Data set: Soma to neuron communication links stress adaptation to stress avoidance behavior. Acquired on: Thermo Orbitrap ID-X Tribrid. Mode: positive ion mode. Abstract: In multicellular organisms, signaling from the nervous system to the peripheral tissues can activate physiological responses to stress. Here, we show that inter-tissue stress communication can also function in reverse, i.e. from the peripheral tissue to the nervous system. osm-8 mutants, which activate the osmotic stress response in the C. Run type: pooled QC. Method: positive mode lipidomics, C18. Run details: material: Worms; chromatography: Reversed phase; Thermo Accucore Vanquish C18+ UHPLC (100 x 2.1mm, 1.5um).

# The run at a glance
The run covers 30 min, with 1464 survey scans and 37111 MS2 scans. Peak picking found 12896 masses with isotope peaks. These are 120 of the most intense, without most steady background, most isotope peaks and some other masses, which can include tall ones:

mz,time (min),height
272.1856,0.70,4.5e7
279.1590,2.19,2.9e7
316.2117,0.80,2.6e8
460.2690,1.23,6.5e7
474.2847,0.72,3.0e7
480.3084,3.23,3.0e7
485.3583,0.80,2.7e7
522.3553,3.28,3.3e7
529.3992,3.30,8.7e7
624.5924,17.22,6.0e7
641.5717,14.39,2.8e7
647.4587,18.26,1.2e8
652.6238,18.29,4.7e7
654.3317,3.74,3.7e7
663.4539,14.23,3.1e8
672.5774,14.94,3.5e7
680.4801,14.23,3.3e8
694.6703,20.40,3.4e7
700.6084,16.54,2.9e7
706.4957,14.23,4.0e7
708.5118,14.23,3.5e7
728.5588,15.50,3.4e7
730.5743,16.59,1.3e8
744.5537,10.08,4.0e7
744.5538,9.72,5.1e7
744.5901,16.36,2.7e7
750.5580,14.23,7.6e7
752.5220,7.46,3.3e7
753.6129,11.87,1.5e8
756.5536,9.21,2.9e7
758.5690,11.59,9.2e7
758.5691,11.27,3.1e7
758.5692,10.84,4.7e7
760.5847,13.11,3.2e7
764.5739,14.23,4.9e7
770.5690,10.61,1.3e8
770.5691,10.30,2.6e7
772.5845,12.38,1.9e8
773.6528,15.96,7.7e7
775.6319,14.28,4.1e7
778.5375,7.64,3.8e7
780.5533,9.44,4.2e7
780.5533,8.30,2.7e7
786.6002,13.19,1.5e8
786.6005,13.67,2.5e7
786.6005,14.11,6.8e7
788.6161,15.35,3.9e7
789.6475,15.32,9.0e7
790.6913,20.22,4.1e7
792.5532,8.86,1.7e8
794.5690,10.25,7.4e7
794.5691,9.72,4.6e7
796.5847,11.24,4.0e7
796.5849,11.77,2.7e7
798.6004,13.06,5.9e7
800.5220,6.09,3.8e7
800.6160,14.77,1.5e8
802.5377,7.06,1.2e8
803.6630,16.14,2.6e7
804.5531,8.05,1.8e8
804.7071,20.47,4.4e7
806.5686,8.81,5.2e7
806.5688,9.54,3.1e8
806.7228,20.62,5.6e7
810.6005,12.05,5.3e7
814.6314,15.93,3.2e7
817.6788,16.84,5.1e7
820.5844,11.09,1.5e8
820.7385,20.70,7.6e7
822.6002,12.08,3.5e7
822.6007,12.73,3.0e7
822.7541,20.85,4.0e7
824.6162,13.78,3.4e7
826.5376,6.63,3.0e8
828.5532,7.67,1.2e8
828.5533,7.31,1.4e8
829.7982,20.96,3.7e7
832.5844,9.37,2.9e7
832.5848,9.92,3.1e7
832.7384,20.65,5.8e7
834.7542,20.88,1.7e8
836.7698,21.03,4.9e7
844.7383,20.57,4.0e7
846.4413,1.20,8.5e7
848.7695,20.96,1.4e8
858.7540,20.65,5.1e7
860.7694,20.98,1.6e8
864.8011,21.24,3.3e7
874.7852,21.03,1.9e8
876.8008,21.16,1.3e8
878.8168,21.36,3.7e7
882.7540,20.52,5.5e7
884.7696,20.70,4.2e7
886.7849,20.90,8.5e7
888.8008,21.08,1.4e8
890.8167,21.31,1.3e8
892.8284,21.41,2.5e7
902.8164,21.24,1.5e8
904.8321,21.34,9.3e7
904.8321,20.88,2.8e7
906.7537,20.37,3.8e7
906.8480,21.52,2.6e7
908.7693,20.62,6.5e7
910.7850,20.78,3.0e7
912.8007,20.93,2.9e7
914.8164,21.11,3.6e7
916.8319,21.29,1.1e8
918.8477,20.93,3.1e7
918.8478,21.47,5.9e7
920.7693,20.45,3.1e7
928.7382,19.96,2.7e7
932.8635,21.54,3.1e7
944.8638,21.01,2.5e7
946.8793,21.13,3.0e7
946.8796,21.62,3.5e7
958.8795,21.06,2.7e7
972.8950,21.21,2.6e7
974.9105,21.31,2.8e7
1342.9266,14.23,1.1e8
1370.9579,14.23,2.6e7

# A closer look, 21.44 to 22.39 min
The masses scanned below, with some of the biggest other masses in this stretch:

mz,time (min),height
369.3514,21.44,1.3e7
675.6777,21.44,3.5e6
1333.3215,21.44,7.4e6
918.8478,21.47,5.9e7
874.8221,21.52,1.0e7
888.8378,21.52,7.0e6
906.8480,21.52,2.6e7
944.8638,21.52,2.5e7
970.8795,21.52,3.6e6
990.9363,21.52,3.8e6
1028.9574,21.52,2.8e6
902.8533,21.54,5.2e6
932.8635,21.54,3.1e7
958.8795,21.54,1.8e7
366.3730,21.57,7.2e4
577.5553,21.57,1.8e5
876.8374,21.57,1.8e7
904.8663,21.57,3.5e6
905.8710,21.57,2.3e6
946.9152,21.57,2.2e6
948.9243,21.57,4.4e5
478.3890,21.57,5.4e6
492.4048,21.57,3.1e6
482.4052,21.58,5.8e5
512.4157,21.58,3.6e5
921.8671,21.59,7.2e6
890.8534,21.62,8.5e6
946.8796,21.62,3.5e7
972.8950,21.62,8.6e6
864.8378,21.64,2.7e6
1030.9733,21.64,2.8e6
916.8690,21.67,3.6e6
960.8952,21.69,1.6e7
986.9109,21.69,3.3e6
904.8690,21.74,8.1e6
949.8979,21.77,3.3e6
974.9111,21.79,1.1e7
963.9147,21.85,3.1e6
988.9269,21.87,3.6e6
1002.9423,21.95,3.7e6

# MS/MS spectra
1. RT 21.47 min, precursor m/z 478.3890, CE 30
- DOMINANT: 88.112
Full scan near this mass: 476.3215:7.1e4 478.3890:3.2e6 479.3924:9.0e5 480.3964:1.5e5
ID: Composition C29H52NO4+; not identified further. Class: Steroids and steroid derivatives.
Peak assignments: 88.112 = C5H14N+

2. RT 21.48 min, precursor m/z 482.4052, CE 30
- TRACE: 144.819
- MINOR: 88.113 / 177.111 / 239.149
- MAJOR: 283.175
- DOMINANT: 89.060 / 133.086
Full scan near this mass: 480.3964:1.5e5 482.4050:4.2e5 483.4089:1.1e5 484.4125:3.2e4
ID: C25H56NO7+; most likely C25H52O7 as [M+NH4]+. No structure assigned. Class: Organooxygen compounds.
Peak assignments: 239.149 = C10H23O6+ | 283.175 = C12H27O7+
Candidates for C25H52O7 [M+NH4]+, with the chance of each: CCCCCCCCCCCCCOCCOCCOCCOCCOCCOCCO, p=0.28 | CCCCCCCCCCCC(C)OCCOCCOCCOCCOCCOCCO (in silico), p=0.06 | other, p=0.66

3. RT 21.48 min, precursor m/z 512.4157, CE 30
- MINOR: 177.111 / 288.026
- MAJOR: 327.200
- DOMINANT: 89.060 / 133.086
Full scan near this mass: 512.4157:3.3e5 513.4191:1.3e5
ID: C26H58NO8+; most likely C26H54O8 as [M+NH4]+. No structure assigned. Class: Organooxygen compounds.
Peak assignments: 89.060 = C4H9O2+ | 133.086 = C6H13O3+ | 177.111 = C8H17O4+ | 327.200 = C14H31O8+

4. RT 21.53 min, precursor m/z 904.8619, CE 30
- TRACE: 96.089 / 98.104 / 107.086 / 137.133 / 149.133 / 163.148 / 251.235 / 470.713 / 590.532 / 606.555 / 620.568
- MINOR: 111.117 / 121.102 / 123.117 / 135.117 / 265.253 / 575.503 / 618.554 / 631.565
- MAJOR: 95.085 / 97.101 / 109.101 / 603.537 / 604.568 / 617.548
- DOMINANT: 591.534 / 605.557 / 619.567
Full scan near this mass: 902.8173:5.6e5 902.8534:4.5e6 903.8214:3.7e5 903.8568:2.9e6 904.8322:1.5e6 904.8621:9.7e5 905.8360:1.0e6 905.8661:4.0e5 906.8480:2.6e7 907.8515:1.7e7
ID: Ion formula probably C58H112NO5+. The spectrum may be mixed.

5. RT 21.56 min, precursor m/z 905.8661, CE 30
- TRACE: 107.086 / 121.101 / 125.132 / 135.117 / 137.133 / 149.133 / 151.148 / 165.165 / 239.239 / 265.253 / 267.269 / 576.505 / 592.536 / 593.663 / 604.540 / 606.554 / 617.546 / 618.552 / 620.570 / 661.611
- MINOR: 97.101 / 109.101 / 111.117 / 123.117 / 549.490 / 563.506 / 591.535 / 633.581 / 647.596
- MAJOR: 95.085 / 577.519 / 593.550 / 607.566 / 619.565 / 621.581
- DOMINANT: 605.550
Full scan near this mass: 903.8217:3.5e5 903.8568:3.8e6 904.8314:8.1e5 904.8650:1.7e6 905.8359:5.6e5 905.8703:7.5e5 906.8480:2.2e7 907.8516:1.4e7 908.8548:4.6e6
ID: Ion formula probably C57H113N2O5+. Another ion of the same compound would help confirm this.
Peak assignments: 95.085 = C7H11+ | 97.101 = C7H13+ | 109.101 = C8H13+ | 111.117 = C8H15+ | 121.101 = C9H13+ | 123.117 = C9H15+ | 135.117 = C10H15+ | 137.133 = C10H17+ | 149.133 = C11H17+ | 151.148 = C11H19+ | 267.269 = C18H35O+ | 577.519 = C37H69O4+ | 591.535 = C38H71O4+ | 593.550 = C38H73O4+ | 605.550 = C39H73O4+ | 607.566 = C39H75O4+ | 619.565 = C40H75O4+ | 621.581 = C40H77O4+ | 633.581 = C41H77O4+ | 647.596 = C42H79O4+ | 661.611 = C43H81O4+

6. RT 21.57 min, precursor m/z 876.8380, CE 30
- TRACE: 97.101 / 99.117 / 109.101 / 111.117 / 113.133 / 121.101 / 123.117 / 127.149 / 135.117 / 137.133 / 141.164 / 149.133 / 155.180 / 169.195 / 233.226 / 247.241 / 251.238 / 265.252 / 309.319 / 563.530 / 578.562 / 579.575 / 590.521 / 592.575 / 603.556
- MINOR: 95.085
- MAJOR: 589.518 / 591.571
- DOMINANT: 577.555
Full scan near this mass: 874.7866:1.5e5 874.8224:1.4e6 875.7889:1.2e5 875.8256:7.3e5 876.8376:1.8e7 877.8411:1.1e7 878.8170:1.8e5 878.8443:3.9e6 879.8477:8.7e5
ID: Ion formula probably C56H110NO5+.
Peak assignments: 95.085 = C7H11+ | 97.101 = C7H13+ | 99.117 = C7H15+ | 109.101 = C8H13+ | 111.117 = C8H15+ | 127.149 = C9H19+ | 135.117 = C10H15+ | 265.252 = C18H33O+ | 577.555 = C38H73O3+ | 591.571 = C39H75O3+

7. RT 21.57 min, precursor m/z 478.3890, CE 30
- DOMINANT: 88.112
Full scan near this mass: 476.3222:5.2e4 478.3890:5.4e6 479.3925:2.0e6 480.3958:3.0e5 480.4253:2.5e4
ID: Composition C29H52NO4+; not identified further. Class: Steroids and steroid derivatives.
Peak assignments: 88.112 = C5H14N+

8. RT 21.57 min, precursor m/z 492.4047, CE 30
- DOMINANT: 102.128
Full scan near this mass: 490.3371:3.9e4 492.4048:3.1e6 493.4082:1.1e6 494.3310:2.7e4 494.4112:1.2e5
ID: Ion formula probably C30H54NO4+.
Peak assignments: 102.128 = C6H16N+

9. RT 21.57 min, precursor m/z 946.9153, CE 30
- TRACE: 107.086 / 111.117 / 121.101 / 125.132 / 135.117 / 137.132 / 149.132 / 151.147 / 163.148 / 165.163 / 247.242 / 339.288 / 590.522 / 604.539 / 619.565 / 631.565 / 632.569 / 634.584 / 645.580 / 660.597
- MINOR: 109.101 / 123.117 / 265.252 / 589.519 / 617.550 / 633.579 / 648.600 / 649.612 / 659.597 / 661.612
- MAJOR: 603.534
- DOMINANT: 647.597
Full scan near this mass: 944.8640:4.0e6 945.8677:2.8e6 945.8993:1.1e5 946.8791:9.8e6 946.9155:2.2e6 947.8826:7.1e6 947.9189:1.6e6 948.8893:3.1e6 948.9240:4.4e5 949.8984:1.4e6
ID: Ion formula probably C61H120NO5+. Another ion of the same compound would help confirm this. The spectrum may be mixed.
Peak assignments: 109.101 = C8H13+ | 111.117 = C8H15+ | 121.101 = C9H13+ | 123.117 = C9H15+ | 135.117 = C10H15+ | 137.132 = C10H17+ | 149.132 = C11H17+ | 265.252 = C18H33O+ | 619.565 = C40H75O4+ | 647.597 = C42H79O4+ | 649.612 = C42H81O4+ | 661.612 = C43H81O4+

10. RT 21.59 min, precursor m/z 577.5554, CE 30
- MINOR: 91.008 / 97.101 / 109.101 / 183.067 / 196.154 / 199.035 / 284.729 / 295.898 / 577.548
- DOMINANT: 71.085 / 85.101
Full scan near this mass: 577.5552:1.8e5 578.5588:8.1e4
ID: Appears at about the same time as scan 6, which has this ion among its fragments, so it may be a piece formed before the scan. Going by this scan only: Ion formula probably C38H73O3+. This scan alone may not settle the call.
Peak assignments: 71.085 = C5H11+ | 85.101 = C6H13+ | 97.101 = C7H13+ | 109.101 = C8H13+ | 577.548 = precursor
Candidates for C38H74O4 [M+H-H2O]+, with the chance of each: Glycol distearate, CCCCCCCCCCCCCCCCCC(=O)OCCOC(=O)CCCCCCCCCCCCCCCCC, p=0.20 | other, p=0.80

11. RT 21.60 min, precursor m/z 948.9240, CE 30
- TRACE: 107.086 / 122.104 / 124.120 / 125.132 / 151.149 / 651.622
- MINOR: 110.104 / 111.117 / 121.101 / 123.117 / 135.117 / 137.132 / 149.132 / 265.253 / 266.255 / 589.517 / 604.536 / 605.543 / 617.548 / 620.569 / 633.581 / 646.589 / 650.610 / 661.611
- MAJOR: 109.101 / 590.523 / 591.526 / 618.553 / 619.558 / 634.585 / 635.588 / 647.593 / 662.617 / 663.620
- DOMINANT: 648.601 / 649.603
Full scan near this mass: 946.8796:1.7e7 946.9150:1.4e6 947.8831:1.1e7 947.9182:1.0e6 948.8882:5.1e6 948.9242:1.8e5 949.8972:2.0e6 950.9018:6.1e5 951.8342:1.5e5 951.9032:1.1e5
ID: By mass alone: 149.132 C11H17+, 137.132 C10H17+, 135.117 C10H15+, 125.132 C9H17+, 123.117 C9H15+, 121.101 C9H13+, 111.117 C8H15+, 109.101 C8H13+, 107.086 C8H11+. The spectrum may be mixed.

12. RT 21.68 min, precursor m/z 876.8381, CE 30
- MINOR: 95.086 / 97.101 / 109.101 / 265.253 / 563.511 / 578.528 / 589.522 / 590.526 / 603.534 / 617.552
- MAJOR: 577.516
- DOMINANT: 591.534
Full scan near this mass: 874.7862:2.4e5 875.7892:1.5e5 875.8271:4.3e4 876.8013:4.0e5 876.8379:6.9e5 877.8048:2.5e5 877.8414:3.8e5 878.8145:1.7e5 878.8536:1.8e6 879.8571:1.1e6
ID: C56H110NO5+; most likely C56H106O5 as [M+NH4]+. No structure assigned. Class: Glycerolipids.
Peak assignments: 95.086 = C7H11+ | 97.101 = C7H13+ | 109.101 = C8H13+ | 265.253 = C18H33O+ | 590.526 = C38H70O4+• | 591.534 = C38H71O4+

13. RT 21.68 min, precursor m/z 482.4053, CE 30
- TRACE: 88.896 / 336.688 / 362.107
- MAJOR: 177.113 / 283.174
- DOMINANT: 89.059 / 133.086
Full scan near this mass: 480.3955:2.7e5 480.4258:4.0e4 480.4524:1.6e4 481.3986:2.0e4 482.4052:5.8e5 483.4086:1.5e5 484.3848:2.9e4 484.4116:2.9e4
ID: C25H56NO7+; most likely C25H52O7 as [M+NH4]+. No structure assigned. Class: Organooxygen compounds.
Peak assignments: 283.174 = C12H27O7+
Candidates for C25H52O7 [M+NH4]+, with the chance of each: CCCCCCCCCCCCCOCCOCCOCCOCCOCCOCCO, p=0.28 | CCCCCCCCCCCC(C)OCCOCCOCCOCCOCCOCCO (in silico), p=0.06 | other, p=0.66

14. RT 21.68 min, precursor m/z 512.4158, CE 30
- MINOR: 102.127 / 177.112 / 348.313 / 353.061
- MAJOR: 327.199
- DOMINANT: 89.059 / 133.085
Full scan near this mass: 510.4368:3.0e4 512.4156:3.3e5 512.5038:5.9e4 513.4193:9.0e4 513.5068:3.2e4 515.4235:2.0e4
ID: C26H58NO8+; most likely C26H54O8 as [M+NH4]+. No structure assigned. Class: Organooxygen compounds.
Peak assignments: 89.059 = C4H9O2+ | 133.085 = C6H13O3+ | 177.112 = C8H17O4+

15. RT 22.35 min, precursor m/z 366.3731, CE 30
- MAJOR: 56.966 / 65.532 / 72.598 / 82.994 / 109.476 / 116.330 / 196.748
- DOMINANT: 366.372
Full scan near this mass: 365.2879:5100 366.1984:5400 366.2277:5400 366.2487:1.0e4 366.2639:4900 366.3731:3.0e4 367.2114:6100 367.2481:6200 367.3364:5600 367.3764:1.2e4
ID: Ion formula probably C24H48NO+. This scan alone may not settle the call. Some main peaks are unassigned, so the spectrum may be mixed. The spectrum may be mixed.

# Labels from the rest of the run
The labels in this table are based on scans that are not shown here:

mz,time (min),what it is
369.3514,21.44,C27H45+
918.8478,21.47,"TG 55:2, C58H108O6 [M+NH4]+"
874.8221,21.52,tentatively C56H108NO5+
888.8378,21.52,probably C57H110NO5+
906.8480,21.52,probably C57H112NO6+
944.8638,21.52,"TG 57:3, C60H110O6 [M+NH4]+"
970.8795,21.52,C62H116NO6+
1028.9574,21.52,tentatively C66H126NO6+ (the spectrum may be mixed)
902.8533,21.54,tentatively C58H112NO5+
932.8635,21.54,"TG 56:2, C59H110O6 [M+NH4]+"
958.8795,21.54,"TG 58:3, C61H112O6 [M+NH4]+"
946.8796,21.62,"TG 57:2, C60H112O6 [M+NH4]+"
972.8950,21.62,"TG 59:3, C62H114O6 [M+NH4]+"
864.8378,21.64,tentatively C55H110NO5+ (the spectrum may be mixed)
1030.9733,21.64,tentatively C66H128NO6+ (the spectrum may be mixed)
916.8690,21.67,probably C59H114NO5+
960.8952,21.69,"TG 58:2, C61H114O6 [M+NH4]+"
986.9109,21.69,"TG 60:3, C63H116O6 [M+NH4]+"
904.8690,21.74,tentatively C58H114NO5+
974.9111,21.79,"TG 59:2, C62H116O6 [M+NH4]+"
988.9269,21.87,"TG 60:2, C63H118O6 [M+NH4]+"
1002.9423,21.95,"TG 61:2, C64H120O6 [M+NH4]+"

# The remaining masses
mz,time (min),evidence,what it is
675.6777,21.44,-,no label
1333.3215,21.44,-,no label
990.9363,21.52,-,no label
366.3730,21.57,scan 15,tentatively C24H48NO+ (the spectrum may be mixed)
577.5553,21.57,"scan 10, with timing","C38H73O3+, probably an in-source fragment of the molecule that gives 876.8374 (C56H106O5)"
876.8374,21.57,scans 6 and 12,probably C56H106O5 [M+NH4]+
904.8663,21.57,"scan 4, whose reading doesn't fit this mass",no label
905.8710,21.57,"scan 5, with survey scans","probably an isotope peak of 904.8663, and not the ion that its scan alone suggests"
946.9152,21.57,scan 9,tentatively C61H120NO5+ (the spectrum may be mixed)
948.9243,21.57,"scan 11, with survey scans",probably an isotope peak of 946.9152
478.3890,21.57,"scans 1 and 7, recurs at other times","C29H52NO4+ (perhaps background, or a peak's tail)"
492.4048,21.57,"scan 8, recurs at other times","tentatively C30H54NO4+ (perhaps background, or a peak's tail)"
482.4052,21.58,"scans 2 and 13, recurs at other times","probably C25H52O7 [M+NH4]+ (perhaps background, or a peak's tail)"
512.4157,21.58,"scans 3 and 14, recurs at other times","probably C26H54O8 [M+NH4]+ (perhaps background, or a peak's tail)"
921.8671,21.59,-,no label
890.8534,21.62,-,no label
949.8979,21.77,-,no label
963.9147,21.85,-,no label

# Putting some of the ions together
- At 21.57 min, 2 masses probably come from one molecule, C56H106O5: 876.8374 [M+NH4]+ and 577.5553 fragment.